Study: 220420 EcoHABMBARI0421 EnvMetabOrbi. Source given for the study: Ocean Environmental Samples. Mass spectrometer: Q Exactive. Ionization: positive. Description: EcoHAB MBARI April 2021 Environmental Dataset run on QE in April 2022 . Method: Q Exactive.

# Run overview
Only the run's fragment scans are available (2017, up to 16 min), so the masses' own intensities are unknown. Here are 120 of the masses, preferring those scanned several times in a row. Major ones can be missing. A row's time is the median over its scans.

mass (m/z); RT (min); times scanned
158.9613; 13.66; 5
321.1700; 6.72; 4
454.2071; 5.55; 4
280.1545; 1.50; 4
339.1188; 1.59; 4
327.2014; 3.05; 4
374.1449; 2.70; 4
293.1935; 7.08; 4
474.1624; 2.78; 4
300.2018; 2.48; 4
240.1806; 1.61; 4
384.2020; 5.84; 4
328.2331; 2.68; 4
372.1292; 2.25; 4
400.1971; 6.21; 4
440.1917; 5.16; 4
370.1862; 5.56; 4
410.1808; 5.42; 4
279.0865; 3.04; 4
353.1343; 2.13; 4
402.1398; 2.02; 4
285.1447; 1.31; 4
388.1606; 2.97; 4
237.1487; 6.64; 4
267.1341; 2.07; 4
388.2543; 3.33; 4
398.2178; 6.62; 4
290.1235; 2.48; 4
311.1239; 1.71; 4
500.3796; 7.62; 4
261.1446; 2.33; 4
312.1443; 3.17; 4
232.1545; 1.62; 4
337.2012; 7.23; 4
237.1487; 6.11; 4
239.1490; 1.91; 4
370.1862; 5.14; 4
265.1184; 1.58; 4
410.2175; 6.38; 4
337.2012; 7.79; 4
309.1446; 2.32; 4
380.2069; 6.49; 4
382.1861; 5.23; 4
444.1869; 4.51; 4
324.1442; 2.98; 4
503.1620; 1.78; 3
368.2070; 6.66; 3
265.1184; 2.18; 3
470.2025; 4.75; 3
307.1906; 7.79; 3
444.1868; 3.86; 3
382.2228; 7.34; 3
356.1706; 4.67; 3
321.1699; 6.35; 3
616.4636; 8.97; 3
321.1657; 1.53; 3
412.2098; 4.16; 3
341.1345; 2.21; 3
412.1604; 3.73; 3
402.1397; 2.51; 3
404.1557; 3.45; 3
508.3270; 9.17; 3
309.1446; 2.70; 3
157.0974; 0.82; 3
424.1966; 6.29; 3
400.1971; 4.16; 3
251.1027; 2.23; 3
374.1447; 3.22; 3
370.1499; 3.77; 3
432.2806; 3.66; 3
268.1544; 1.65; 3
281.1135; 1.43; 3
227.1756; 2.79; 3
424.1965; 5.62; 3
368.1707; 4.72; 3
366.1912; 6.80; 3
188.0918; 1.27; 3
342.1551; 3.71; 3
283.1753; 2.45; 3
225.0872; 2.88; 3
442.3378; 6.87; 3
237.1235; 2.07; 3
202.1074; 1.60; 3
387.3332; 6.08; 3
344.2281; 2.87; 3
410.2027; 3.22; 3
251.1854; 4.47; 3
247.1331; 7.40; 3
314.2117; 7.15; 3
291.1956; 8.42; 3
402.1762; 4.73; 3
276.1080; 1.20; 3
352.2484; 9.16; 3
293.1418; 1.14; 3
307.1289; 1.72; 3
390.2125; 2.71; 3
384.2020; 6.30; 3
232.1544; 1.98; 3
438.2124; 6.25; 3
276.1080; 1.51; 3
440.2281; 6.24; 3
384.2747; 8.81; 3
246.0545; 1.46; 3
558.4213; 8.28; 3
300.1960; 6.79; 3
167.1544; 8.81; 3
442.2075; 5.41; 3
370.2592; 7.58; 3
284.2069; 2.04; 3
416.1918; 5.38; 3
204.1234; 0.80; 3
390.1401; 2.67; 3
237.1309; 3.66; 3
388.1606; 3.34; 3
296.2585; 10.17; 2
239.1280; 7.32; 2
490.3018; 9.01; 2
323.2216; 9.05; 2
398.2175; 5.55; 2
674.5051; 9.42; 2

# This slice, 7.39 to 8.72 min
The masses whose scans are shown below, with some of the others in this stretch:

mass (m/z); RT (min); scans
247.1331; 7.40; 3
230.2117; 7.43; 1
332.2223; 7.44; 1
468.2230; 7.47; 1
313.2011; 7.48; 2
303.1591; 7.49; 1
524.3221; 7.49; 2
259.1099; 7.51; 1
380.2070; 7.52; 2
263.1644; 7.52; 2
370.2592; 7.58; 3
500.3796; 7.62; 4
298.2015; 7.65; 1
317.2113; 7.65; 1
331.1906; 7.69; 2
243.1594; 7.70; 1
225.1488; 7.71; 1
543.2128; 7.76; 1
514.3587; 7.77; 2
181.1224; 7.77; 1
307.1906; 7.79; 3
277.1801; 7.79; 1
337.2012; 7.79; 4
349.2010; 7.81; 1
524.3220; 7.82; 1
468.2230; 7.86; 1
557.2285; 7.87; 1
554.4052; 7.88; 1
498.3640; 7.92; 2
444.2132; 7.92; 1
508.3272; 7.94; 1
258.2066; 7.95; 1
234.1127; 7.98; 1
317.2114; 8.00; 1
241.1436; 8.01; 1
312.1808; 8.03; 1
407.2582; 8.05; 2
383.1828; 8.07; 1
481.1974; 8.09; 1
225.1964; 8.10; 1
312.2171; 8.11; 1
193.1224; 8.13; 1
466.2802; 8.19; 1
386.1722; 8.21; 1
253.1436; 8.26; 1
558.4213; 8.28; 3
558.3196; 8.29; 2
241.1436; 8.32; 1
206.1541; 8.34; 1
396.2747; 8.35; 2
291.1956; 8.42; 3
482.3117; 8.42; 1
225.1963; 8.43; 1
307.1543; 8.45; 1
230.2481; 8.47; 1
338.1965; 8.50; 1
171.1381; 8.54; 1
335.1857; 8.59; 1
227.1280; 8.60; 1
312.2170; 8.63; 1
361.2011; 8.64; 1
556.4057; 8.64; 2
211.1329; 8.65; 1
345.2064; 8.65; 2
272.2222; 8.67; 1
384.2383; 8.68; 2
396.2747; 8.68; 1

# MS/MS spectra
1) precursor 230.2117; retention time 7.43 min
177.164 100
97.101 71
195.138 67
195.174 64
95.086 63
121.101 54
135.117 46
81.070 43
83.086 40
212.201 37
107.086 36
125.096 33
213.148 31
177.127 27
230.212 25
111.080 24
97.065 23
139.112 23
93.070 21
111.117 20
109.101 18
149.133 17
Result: Ion C13H28NO2+, likely [M+H]+ of C13H27NO2; structure open. Estimated probability 0.76. Likely class: Fatty Acyls.
Candidates for C13H27NO2 [M+H]+, with the chance of each: 0.07 NC(=O)CCCCCCCCCCCCO (in silico); 0.05 13-amino-tridecanoic acid, NCCCCCCCCCCCCC(=O)O; 0.05 12-aminotridecanoic acid, CC(N)CCCCCCCCCCC(=O)O; 0.83 other
Peak assignments: 230.212 C13H28NO2+ precursor; 212.201 C13H26NO+ (loss of H2O); 195.174 C13H23O+ (loss of H2O + NH3); 177.164 C13H21+ (loss of 2 H2O + NH3); 149.133 C11H17+; 135.117 C10H15+; 125.096 C8H13O+; 121.101 C9H13+; 111.117 C8H15+; 111.080 C7H11O+; 109.101 C8H13+; 107.086 C8H11+; 97.101 C7H13+; 97.065 C6H9O+; 95.086 C7H11+; 93.070 C7H9+; 83.086 C6H11+; 81.070 C6H9+

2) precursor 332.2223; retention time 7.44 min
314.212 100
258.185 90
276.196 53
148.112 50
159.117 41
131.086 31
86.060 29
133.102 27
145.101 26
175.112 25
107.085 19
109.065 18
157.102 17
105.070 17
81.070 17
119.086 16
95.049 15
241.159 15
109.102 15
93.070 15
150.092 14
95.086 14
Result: Ion formula C20H30NO3+; adduct and structure open. Estimated probability 0.99.
Peak assignments: 314.212 C20H28NO2+ (loss of H2O); 276.196 C17H26NO2+ (loss of C3H4O); 258.185 C17H24NO+ (loss of C3H6O2); 241.159 C17H21O+ (loss of C3H9NO2); 175.112 C12H15O+; 159.117 C12H15+; 157.102 C12H13+; 150.092 C9H12NO+; 148.112 C10H14N+; 145.101 C11H13+; 133.102 C10H13+; 131.086 C10H11+; 119.086 C9H11+; 109.102 C8H13+; 109.065 C7H9O+; 107.085 C8H11+; 105.070 C8H9+; 95.086 C7H11+; 95.049 C6H7O+; 93.070 C7H9+; 86.060 C4H8NO+; 81.070 C6H9+

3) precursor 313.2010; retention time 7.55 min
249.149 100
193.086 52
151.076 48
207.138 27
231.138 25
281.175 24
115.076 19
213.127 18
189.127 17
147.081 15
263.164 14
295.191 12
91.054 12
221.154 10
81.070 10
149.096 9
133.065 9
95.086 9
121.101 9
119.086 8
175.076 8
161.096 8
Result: Ion formula C17H29O5+; adduct and structure open. Estimated probability 0.93.
Peak assignments: 295.191 C17H27O4+ (loss of H2O); 281.175 C16H25O4+ (loss of CH4O); 263.164 C16H23O3+; 249.149 C15H21O3+; 231.138 C15H19O2+; 221.154 C14H21O2+ (loss of C3H8O3); 213.127 C15H17O+; 207.138 C13H19O2+; 161.096 C11H13O+; 151.076 C9H11O2+; 149.096 C10H13O+; 147.081 C10H11O+; 133.065 C9H9O+; 121.101 C9H13+; 119.086 C9H11+; 115.076 C6H11O2+; 95.086 C7H11+; 91.054 C7H7+; 81.070 C6H9+

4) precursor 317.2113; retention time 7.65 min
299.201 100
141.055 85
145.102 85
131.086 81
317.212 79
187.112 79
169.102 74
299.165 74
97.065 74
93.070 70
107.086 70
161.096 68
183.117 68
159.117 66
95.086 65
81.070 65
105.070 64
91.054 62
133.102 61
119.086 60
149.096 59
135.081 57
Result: Ion formula C20H29O3+; adduct and structure open. Estimated probability 1.00.
Candidates for C20H28O3 [M+H]+, with the chance of each: 0.08 CC(C)c1ccc2c(c1)C(O)CC1C(C)(C(=O)O)CCCC21C; 0.04 CCC=CC=COC=CC=CCC=CCC=CCCCC(=O)O; 0.88 other
Peak assignments: 317.212 C20H29O3+ precursor; 299.201 C20H27O2+ (loss of H2O); 187.112 C13H15O+; 183.117 C14H15+; 169.102 C13H13+; 161.096 C11H13O+; 159.117 C12H15+; 149.096 C10H13O+; 145.102 C11H13+; 141.055 C7H9O3+; 135.081 C9H11O+; 133.102 C10H13+; 131.086 C10H11+; 119.086 C9H11+; 107.086 C8H11+; 105.070 C8H9+; 97.065 C6H9O+; 95.086 C7H11+; 93.070 C7H9+; 91.054 C7H7+; 81.070 C6H9+

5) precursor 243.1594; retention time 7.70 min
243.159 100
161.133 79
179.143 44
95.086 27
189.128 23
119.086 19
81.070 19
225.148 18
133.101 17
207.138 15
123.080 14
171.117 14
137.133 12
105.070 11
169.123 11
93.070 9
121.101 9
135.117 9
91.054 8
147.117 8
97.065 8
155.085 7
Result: A weak lead: FA 13:2;O2, C13H22O4, [M+H]+. Estimated probability 0.50.
Peak assignments: 243.159 C13H23O4+ precursor; 225.148 C13H21O3+ (loss of H2O); 207.138 C13H19O2+ (loss of 2 H2O); 189.128 C13H17O+ (loss of 3 H2O); 179.143 C12H19O+ (loss of CH2O2 + H2O); 171.117 C13H15+; 169.123 C10H17O2+ (loss of C3H6O2); 161.133 C12H17+; 155.085 C12H11+; 147.117 C11H15+; 137.133 C10H17+; 135.117 C10H15+; 133.101 C10H13+; 123.080 C8H11O+; 121.101 C9H13+; 119.086 C9H11+; 105.070 C8H9+; 97.065 C6H9O+; 95.086 C7H11+; 93.070 C7H9+; 91.054 C7H7+; 81.070 C6H9+

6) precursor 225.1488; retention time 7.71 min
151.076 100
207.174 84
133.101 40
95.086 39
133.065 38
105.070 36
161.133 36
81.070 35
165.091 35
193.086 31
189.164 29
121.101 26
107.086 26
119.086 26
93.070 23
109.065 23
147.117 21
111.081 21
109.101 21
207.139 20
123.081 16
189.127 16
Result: Comes out with scan 5, and the two masses fit one molecule, C13H22O4, as [M+H]+ there and [M+H-H2O]+ here. The ion is then C13H21O3+.
Peak assignments: 207.139 C13H19O2+ (loss of H2O); 189.127 C13H17O+ (loss of 2 H2O); 165.091 C10H13O2+ (loss of C3H8O); 161.133 C12H17+ (loss of CH2O2 + H2O); 151.076 C9H11O2+ (loss of C4H10O); 147.117 C11H15+ (loss of C2H6O3); 133.101 C10H13+ (loss of C3H8O3); 123.081 C8H11O+; 121.101 C9H13+; 119.086 C9H11+; 111.081 C7H11O+; 109.101 C8H13+; 109.065 C7H9O+; 107.086 C8H11+; 105.070 C8H9+; 95.086 C7H11+; 93.070 C7H9+; 81.070 C6H9+

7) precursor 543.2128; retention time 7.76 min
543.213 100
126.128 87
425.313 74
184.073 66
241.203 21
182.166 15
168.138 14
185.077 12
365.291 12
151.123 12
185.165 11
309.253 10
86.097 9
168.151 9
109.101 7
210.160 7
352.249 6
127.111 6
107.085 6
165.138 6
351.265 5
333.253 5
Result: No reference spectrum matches. No confident formula. Fragments with one fitting formula: 151.123 C9H15N2+, 127.111 C8H15O+, 126.128 C8H16N+, 109.101 C8H13+, 107.085 C8H11+, 86.097 C5H12N+.

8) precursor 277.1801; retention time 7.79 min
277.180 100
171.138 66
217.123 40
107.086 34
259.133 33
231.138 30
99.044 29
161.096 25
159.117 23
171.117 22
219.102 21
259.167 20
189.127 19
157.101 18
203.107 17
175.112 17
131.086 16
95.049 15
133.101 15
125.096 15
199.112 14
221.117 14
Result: Ion formula C17H25O3+; adduct and structure open. Estimated probability 1.00.
Peak assignments: 277.180 C17H25O3+ precursor; 231.138 C15H19O2+ (loss of C2H6O); 221.117 C13H17O3+ (loss of C4H8); 219.102 C13H15O3+ (loss of C4H10); 217.123 C14H17O2+ (loss of C3H8O); 203.107 C13H15O2+ (loss of C4H10O); 199.112 C14H15O+; 189.127 C13H17O+ (loss of C4H8O2); 175.112 C12H15O+; 171.138 C10H19O2+; 171.117 C13H15+; 161.096 C11H13O+; 159.117 C12H15+; 157.101 C12H13+; 133.101 C10H13+; 131.086 C10H11+; 125.096 C8H13O+; 107.086 C8H11+; 99.044 C5H7O2+; 95.049 C6H7O+

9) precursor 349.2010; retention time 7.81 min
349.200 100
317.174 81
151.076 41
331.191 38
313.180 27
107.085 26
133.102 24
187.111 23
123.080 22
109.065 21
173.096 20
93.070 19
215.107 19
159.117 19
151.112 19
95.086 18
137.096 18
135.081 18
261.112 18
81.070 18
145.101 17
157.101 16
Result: Ion formula C20H29O5+; adduct and structure open. Estimated probability 1.00.
Peak assignments: 349.200 C20H29O5+ precursor; 331.191 C20H27O4+ (loss of H2O); 317.174 C19H25O4+ (loss of CH4O); 313.180 C20H25O3+ (loss of 2 H2O); 261.112 C15H17O4+ (loss of C5H12O); 215.107 C14H15O2+; 187.111 C13H15O+; 173.096 C12H13O+; 159.117 C12H15+; 157.101 C12H13+; 151.112 C10H15O+; 151.076 C9H11O2+; 145.101 C11H13+; 137.096 C9H13O+; 135.081 C9H11O+; 133.102 C10H13+; 123.080 C8H11O+; 109.065 C7H9O+; 107.085 C8H11+; 95.086 C7H11+; 93.070 C7H9+; 81.070 C6H9+

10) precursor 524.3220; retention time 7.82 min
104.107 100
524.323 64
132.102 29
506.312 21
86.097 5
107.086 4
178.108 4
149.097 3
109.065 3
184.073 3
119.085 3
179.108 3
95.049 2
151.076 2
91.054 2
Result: Tentative composition C28H46NO8+. Estimated probability 0.84.
Peak assignments: 524.323 C28H46NO8+ precursor; 506.312 C28H44NO7+ (loss of H2O); 132.102 C6H14NO2+; 104.107 C5H14NO+; 86.097 C5H12N+

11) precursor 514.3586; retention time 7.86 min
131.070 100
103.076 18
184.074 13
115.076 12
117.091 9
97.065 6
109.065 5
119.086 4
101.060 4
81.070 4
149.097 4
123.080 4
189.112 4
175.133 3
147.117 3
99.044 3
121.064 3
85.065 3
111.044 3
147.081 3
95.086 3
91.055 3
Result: Ion C24H52NO10+, likely [M+NH4]+ of C24H48O10; structure open. Estimated probability 0.90. Likely class: Organooxygen compounds.
Candidates for C24H48O10 [M+NH4]+, with the chance of each: 0.13 CC(O)COC(C)COC(C)COC(C)COC(C)COC(C)COC(C)COC(C)C(=O)O (in silico); 0.10 CC(O)COC(C)COC(C)COC(C)COC(C)COC(C)COC(C)COCCC(=O)O; 0.04 CC(O)COC(C)COC(C)COC(C)C(=O)OC(C)COC(C)COC(C)COC(C)CO; 0.73 other
Peak assignments: 149.097 C10H13O+; 131.070 C6H11O3+; 123.080 C8H11O+; 119.086 C9H11+; 117.091 C6H13O2+; 115.076 C6H11O2+; 109.065 C7H9O+; 103.076 C5H11O2+; 101.060 C5H9O2+; 97.065 C6H9O+; 81.070 C6H9+

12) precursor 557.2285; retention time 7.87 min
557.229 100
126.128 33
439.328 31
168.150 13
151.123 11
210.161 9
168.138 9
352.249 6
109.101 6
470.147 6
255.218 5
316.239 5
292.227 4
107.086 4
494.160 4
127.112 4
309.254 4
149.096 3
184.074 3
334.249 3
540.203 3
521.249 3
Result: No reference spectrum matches. No confident formula. Fragments with one fitting formula: 151.123 C9H15N2+, 149.096 C10H13O+, 127.112 C8H15O+, 126.128 C8H16N+, 109.101 C8H13+, 107.086 C8H11+.

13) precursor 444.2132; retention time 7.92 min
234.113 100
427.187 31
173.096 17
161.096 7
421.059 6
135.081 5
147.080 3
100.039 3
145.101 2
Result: Ion formula C23H30N3O6+; adduct and structure open. Estimated probability 1.00. Likely class: Benzene and substituted derivatives.
Peak assignments: 427.187 C23H27N2O6+ (loss of NH3); 234.113 C13H16NO3+; 173.096 C12H13O+; 161.096 C11H13O+; 135.081 C9H11O+

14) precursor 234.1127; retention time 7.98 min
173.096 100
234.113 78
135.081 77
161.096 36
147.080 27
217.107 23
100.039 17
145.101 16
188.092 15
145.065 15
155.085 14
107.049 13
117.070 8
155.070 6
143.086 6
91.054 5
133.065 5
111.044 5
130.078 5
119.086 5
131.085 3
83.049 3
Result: Ion formula C13H16NO3+; adduct and structure open. Estimated probability 1.00. Likely class: Phenol ethers.
Peak assignments: 234.113 C13H16NO3+ precursor; 173.096 C12H13O+ (loss of CH3NO2); 161.096 C11H13O+ (loss of C2H3NO2); 155.085 C12H11+ (loss of CH5NO3); 155.070 C8H11O3+ (loss of C5H5N); 147.080 C10H11O+ (loss of C3H5NO2); 145.101 C11H13+ (loss of C2H3NO3); 145.065 C10H9O+ (loss of C3H7NO2); 143.086 C11H11+ (loss of C2H5NO3); 135.081 C9H11O+ (loss of C4H5NO2); 133.065 C9H9O+; 119.086 C9H11+; 117.070 C9H9+; 111.044 C6H7O2+; 107.049 C7H7O+; 100.039 C4H6NO2+; 91.054 C7H7+

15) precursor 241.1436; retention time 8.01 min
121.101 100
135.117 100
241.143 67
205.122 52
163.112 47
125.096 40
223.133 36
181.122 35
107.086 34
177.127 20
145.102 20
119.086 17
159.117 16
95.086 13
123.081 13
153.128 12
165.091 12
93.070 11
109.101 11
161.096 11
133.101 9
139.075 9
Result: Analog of 3-Butylidene-6,7-dihydroxy-4,5,6,7-tetrahydro-2-benzofuran-1(3H)-one (CCC=Cc1oc(O)c2c1CCC(O)C2O); mass difference +16.0313, +CH4. Ion C13H21O4+, neutral C13H20O4. Treat the relationship as a lead only.
Peak assignments: 241.143 C13H21O4+ precursor; 223.133 C13H19O3+ (loss of H2O); 205.122 C13H17O2+ (loss of 2 H2O); 181.122 C11H17O2+ (loss of C2H4O2); 177.127 C12H17O+ (loss of CH2O2 + H2O); 165.091 C10H13O2+ (loss of C3H8O2); 163.112 C11H15O+ (loss of C2H6O3); 161.096 C11H13O+; 159.117 C12H15+; 153.128 C10H17O+ (loss of C3H4O3); 145.102 C11H13+; 139.075 C8H11O2+; 135.117 C10H15+; 133.101 C10H13+; 125.096 C8H13O+; 123.081 C8H11O+; 121.101 C9H13+; 119.086 C9H11+; 109.101 C8H13+; 107.086 C8H11+; 95.086 C7H11+; 93.070 C7H9+

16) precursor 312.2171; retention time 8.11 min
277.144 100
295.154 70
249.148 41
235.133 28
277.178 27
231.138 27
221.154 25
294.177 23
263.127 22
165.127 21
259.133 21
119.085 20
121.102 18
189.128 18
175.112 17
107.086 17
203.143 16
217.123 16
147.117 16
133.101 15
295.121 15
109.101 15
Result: Tentative composition C17H30NO4+. Estimated probability 0.89.
Peak assignments: 249.148 C15H21O3+; 235.133 C14H19O3+; 231.138 C15H19O2+; 221.154 C14H21O2+ (loss of C3H9NO2); 217.123 C14H17O2+; 203.143 C14H19O+; 165.127 C11H17O+; 147.117 C11H15+; 133.101 C10H13+; 121.102 C9H13+; 119.085 C9H11+; 109.101 C8H13+; 107.086 C8H11+

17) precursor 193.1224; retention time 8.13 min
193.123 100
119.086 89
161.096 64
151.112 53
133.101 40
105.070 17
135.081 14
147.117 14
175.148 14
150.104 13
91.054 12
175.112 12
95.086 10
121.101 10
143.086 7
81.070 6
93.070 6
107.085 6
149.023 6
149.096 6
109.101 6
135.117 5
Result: Ion formula C12H17O2+; adduct and structure open. Estimated probability 1.00.
Peak assignments: 193.123 C12H17O2+ precursor; 175.112 C12H15O+ (loss of H2O); 161.096 C11H13O+ (loss of CH4O); 151.112 C10H15O+ (loss of C2H2O); 150.104 C10H14O+•; 149.096 C10H13O+ (loss of C2H4O); 147.117 C11H15+ (loss of CH2O2); 143.086 C11H11+; 135.117 C10H15+ (loss of C2H2O2); 135.081 C9H11O+ (loss of C3H6O); 133.101 C10H13+ (loss of C2H4O2); 121.101 C9H13+ (loss of C3H4O2); 119.086 C9H11+ (loss of C3H6O2); 109.101 C8H13+ (loss of C4H4O2); 107.085 C8H11+ (loss of C4H6O2); 105.070 C8H9+ (loss of C4H8O2); 95.086 C7H11+ (loss of C5H6O2); 93.070 C7H9+; 91.054 C7H7+; 81.070 C6H9+

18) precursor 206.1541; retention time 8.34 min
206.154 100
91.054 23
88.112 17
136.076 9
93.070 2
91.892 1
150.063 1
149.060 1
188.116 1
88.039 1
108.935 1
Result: Ion C13H20NO+, likely [M+H]+ of C13H19NO; structure open. Estimated probability 0.99. Likely class: Benzene and substituted derivatives.
Candidates for C13H19NO [M+H]+, with the chance of each: 0.09 N-pentyl-2-phenylacetamide, CCCCCNC(=O)Cc1ccccc1; 0.07 N-(2-methylbutyl)-2-phenylacetamide, CCC(C)CNC(=O)Cc1ccccc1; 0.84 other
Peak assignments: 206.154 C13H20NO+ precursor; 136.076 C8H10NO+ (loss of C5H10); 93.070 C7H9+; 91.054 C7H7+; 88.112 C5H14N+

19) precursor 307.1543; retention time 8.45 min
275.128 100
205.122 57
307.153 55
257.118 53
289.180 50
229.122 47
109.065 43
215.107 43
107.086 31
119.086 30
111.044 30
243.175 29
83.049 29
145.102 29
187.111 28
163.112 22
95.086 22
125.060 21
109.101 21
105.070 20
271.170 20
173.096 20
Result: Ion formula C17H23O5+; adduct and structure open. Estimated probability 1.00.
Peak assignments: 307.153 C17H23O5+ precursor; 275.128 C16H19O4+ (loss of CH4O); 257.118 C16H17O3+; 229.122 C15H17O2+ (loss of C2H6O3); 215.107 C14H15O2+ (loss of C3H8O3); 205.122 C13H17O2+; 187.111 C13H15O+; 173.096 C12H13O+; 163.112 C11H15O+; 145.102 C11H13+; 125.060 C7H9O2+; 119.086 C9H11+; 111.044 C6H7O2+; 109.101 C8H13+; 109.065 C7H9O+; 107.086 C8H11+; 105.070 C8H9+; 95.086 C7H11+; 83.049 C5H7O+

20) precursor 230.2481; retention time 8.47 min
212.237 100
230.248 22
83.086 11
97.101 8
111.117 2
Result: Ion C14H32NO+, likely [M+H]+ of C14H31NO; structure open. Estimated probability 0.99.
Peak assignments: 230.248 C14H32NO+ precursor; 212.237 C14H30N+ (loss of H2O); 97.101 C7H13+; 83.086 C6H11+

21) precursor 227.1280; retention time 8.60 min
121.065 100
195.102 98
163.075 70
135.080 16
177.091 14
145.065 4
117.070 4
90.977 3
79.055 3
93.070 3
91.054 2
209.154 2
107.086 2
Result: Ion C12H19O4+, likely [M+H]+ of C12H18O4; structure open. Estimated probability 0.98.
Peak assignments: 195.102 C11H15O3+ (loss of CH4O); 177.091 C11H13O2+; 163.075 C10H11O2+; 135.080 C9H11O+ (loss of C3H8O3); 121.065 C8H9O+

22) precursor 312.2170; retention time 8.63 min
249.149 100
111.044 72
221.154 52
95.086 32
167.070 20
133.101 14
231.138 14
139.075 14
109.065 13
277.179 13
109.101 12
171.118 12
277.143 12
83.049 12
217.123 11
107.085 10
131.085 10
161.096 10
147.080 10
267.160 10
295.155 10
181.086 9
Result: Ion C17H30NO4+, likely [M+NH4]+ of C17H26O4; structure open. Estimated probability 0.86.
Peak assignments: 277.179 C17H25O3+ (loss of H2O + NH3); 267.160 C15H23O4+ (loss of C2H7N); 249.149 C15H21O3+; 231.138 C15H19O2+; 221.154 C14H21O2+ (loss of C3H9NO2); 217.123 C14H17O2+; 181.086 C10H13O3+; 171.118 C13H15+; 167.070 C9H11O3+; 161.096 C11H13O+; 147.080 C10H11O+; 139.075 C8H11O2+; 133.101 C10H13+; 131.085 C10H11+; 111.044 C6H7O2+; 109.101 C8H13+; 109.065 C7H9O+; 107.085 C8H11+; 95.086 C7H11+; 83.049 C5H7O+

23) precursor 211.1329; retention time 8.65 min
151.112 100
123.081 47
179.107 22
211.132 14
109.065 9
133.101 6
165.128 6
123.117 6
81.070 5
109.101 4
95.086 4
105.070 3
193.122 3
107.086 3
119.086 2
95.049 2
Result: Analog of Methyl jasmonate (CCC=CCC1C(=O)CCC1CC(=O)OC); mass difference -14.0157, -CH2. So [M+H]+ of C12H18O3. Treat the relationship as a lead only.
Peak assignments: 211.132 C12H19O3+ precursor; 193.122 C12H17O2+ (loss of H2O); 179.107 C11H15O2+ (loss of CH4O); 165.128 C11H17O+ (loss of CH2O2); 151.112 C10H15O+ (loss of C2H4O2); 133.101 C10H13+ (loss of C2H6O3); 123.117 C9H15+ (loss of C3H4O3); 123.081 C8H11O+ (loss of C4H8O2); 119.086 C9H11+ (loss of C3H8O3); 109.101 C8H13+; 109.065 C7H9O+; 107.086 C8H11+; 105.070 C8H9+; 95.086 C7H11+; 95.049 C6H7O+; 81.070 C6H9+

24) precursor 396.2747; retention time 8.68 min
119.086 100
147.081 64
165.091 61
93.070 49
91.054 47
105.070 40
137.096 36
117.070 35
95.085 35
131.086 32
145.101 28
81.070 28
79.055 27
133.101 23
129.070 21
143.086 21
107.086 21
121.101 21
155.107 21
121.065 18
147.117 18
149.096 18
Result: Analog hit: 7-hydroxy-1,4a-dimethyl-9-oxo-7-propan-2-yl-2,3,4,4b,5,6,10,10a-octahydrophenanthrene-1-carboxylic acid | CC(C)C1(O)C=C2C(=O)CC3C(C)(C(=O)O)CCCC3(C)C2CC1 | [M+NH4]+ | delta +44.0262 | +C2H4O. So [M+NH4]+ of C22H34O5. The link is tentative.
Peak assignments: 165.091 C10H13O2+; 149.096 C10H13O+; 147.117 C11H15+; 147.081 C10H11O+; 145.101 C11H13+; 143.086 C11H11+; 137.096 C9H13O+; 133.101 C10H13+; 131.086 C10H11+; 129.070 C10H9+; 121.101 C9H13+; 121.065 C8H9O+; 119.086 C9H11+; 117.070 C9H9+; 107.086 C8H11+; 105.070 C8H9+; 95.085 C7H11+; 93.070 C7H9+; 91.054 C7H7+; 81.070 C6H9+; 79.055 C6H7+

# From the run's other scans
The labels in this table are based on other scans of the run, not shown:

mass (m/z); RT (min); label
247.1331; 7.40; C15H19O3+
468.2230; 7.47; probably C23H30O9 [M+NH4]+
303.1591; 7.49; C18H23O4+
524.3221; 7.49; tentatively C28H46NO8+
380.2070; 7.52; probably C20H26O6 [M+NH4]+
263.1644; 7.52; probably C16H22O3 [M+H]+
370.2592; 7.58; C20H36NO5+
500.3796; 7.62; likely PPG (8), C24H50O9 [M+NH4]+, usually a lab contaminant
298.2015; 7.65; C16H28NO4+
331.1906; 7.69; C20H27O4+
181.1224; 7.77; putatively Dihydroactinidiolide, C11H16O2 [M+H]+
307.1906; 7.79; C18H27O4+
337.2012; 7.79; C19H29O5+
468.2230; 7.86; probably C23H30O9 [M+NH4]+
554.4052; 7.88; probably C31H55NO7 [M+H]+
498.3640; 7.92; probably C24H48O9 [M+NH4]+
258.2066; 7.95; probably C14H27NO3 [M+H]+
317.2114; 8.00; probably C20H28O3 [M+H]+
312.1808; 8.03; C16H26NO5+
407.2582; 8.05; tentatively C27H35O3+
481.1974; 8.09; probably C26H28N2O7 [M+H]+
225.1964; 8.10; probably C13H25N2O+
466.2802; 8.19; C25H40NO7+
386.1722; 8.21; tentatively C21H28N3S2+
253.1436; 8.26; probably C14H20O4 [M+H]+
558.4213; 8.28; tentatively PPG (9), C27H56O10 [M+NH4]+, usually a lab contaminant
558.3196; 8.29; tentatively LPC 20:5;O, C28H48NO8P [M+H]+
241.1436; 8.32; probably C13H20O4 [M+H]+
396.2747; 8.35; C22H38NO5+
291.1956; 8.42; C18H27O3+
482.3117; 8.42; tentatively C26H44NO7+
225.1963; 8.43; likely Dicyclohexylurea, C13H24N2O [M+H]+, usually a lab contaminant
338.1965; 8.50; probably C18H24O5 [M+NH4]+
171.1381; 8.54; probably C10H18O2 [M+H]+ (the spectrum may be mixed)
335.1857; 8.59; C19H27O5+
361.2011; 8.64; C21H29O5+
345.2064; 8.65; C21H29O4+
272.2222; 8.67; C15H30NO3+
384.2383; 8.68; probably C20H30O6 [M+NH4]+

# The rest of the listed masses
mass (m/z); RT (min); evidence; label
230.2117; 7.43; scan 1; probably C13H27NO2 [M+H]+
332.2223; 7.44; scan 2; C20H30NO3+
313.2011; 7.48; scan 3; C17H29O5+
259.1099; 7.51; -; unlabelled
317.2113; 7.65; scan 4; C20H29O3+
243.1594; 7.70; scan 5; tentatively FA 13:2;O2, C13H22O4 [M+H]+
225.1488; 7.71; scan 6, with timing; probably [M+H-H2O]+ of the molecule that gives 243.1594 (tentatively FA 13:2;O2)
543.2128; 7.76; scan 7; unlabelled
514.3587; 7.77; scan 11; probably C24H48O10 [M+NH4]+
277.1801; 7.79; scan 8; C17H25O3+
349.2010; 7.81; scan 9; C20H29O5+
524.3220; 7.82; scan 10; tentatively C28H46NO8+
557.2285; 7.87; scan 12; unlabelled
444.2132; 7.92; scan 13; C23H30N3O6+
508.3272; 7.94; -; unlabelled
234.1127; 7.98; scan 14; C13H16NO3+
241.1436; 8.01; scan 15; C13H21O4+
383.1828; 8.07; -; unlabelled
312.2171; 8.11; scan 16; tentatively C17H30NO4+
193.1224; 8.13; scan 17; C12H17O2+
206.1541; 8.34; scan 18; probably C13H19NO [M+H]+
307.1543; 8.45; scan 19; C17H23O5+
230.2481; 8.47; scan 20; probably C14H31NO [M+H]+
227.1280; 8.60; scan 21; probably C12H18O4 [M+H]+
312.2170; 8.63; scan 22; probably C17H26O4 [M+NH4]+
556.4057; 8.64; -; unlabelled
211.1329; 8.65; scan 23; probably C12H18O3 [M+H]+
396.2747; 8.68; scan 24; probably C22H34O5 [M+NH4]+

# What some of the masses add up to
- At 7.70 min, 2 masses probably come from one molecule, tentatively FA 13:2;O2 (C13H22O4): 243.1594 [M+H]+ and 225.1488 [M+H-H2O]+.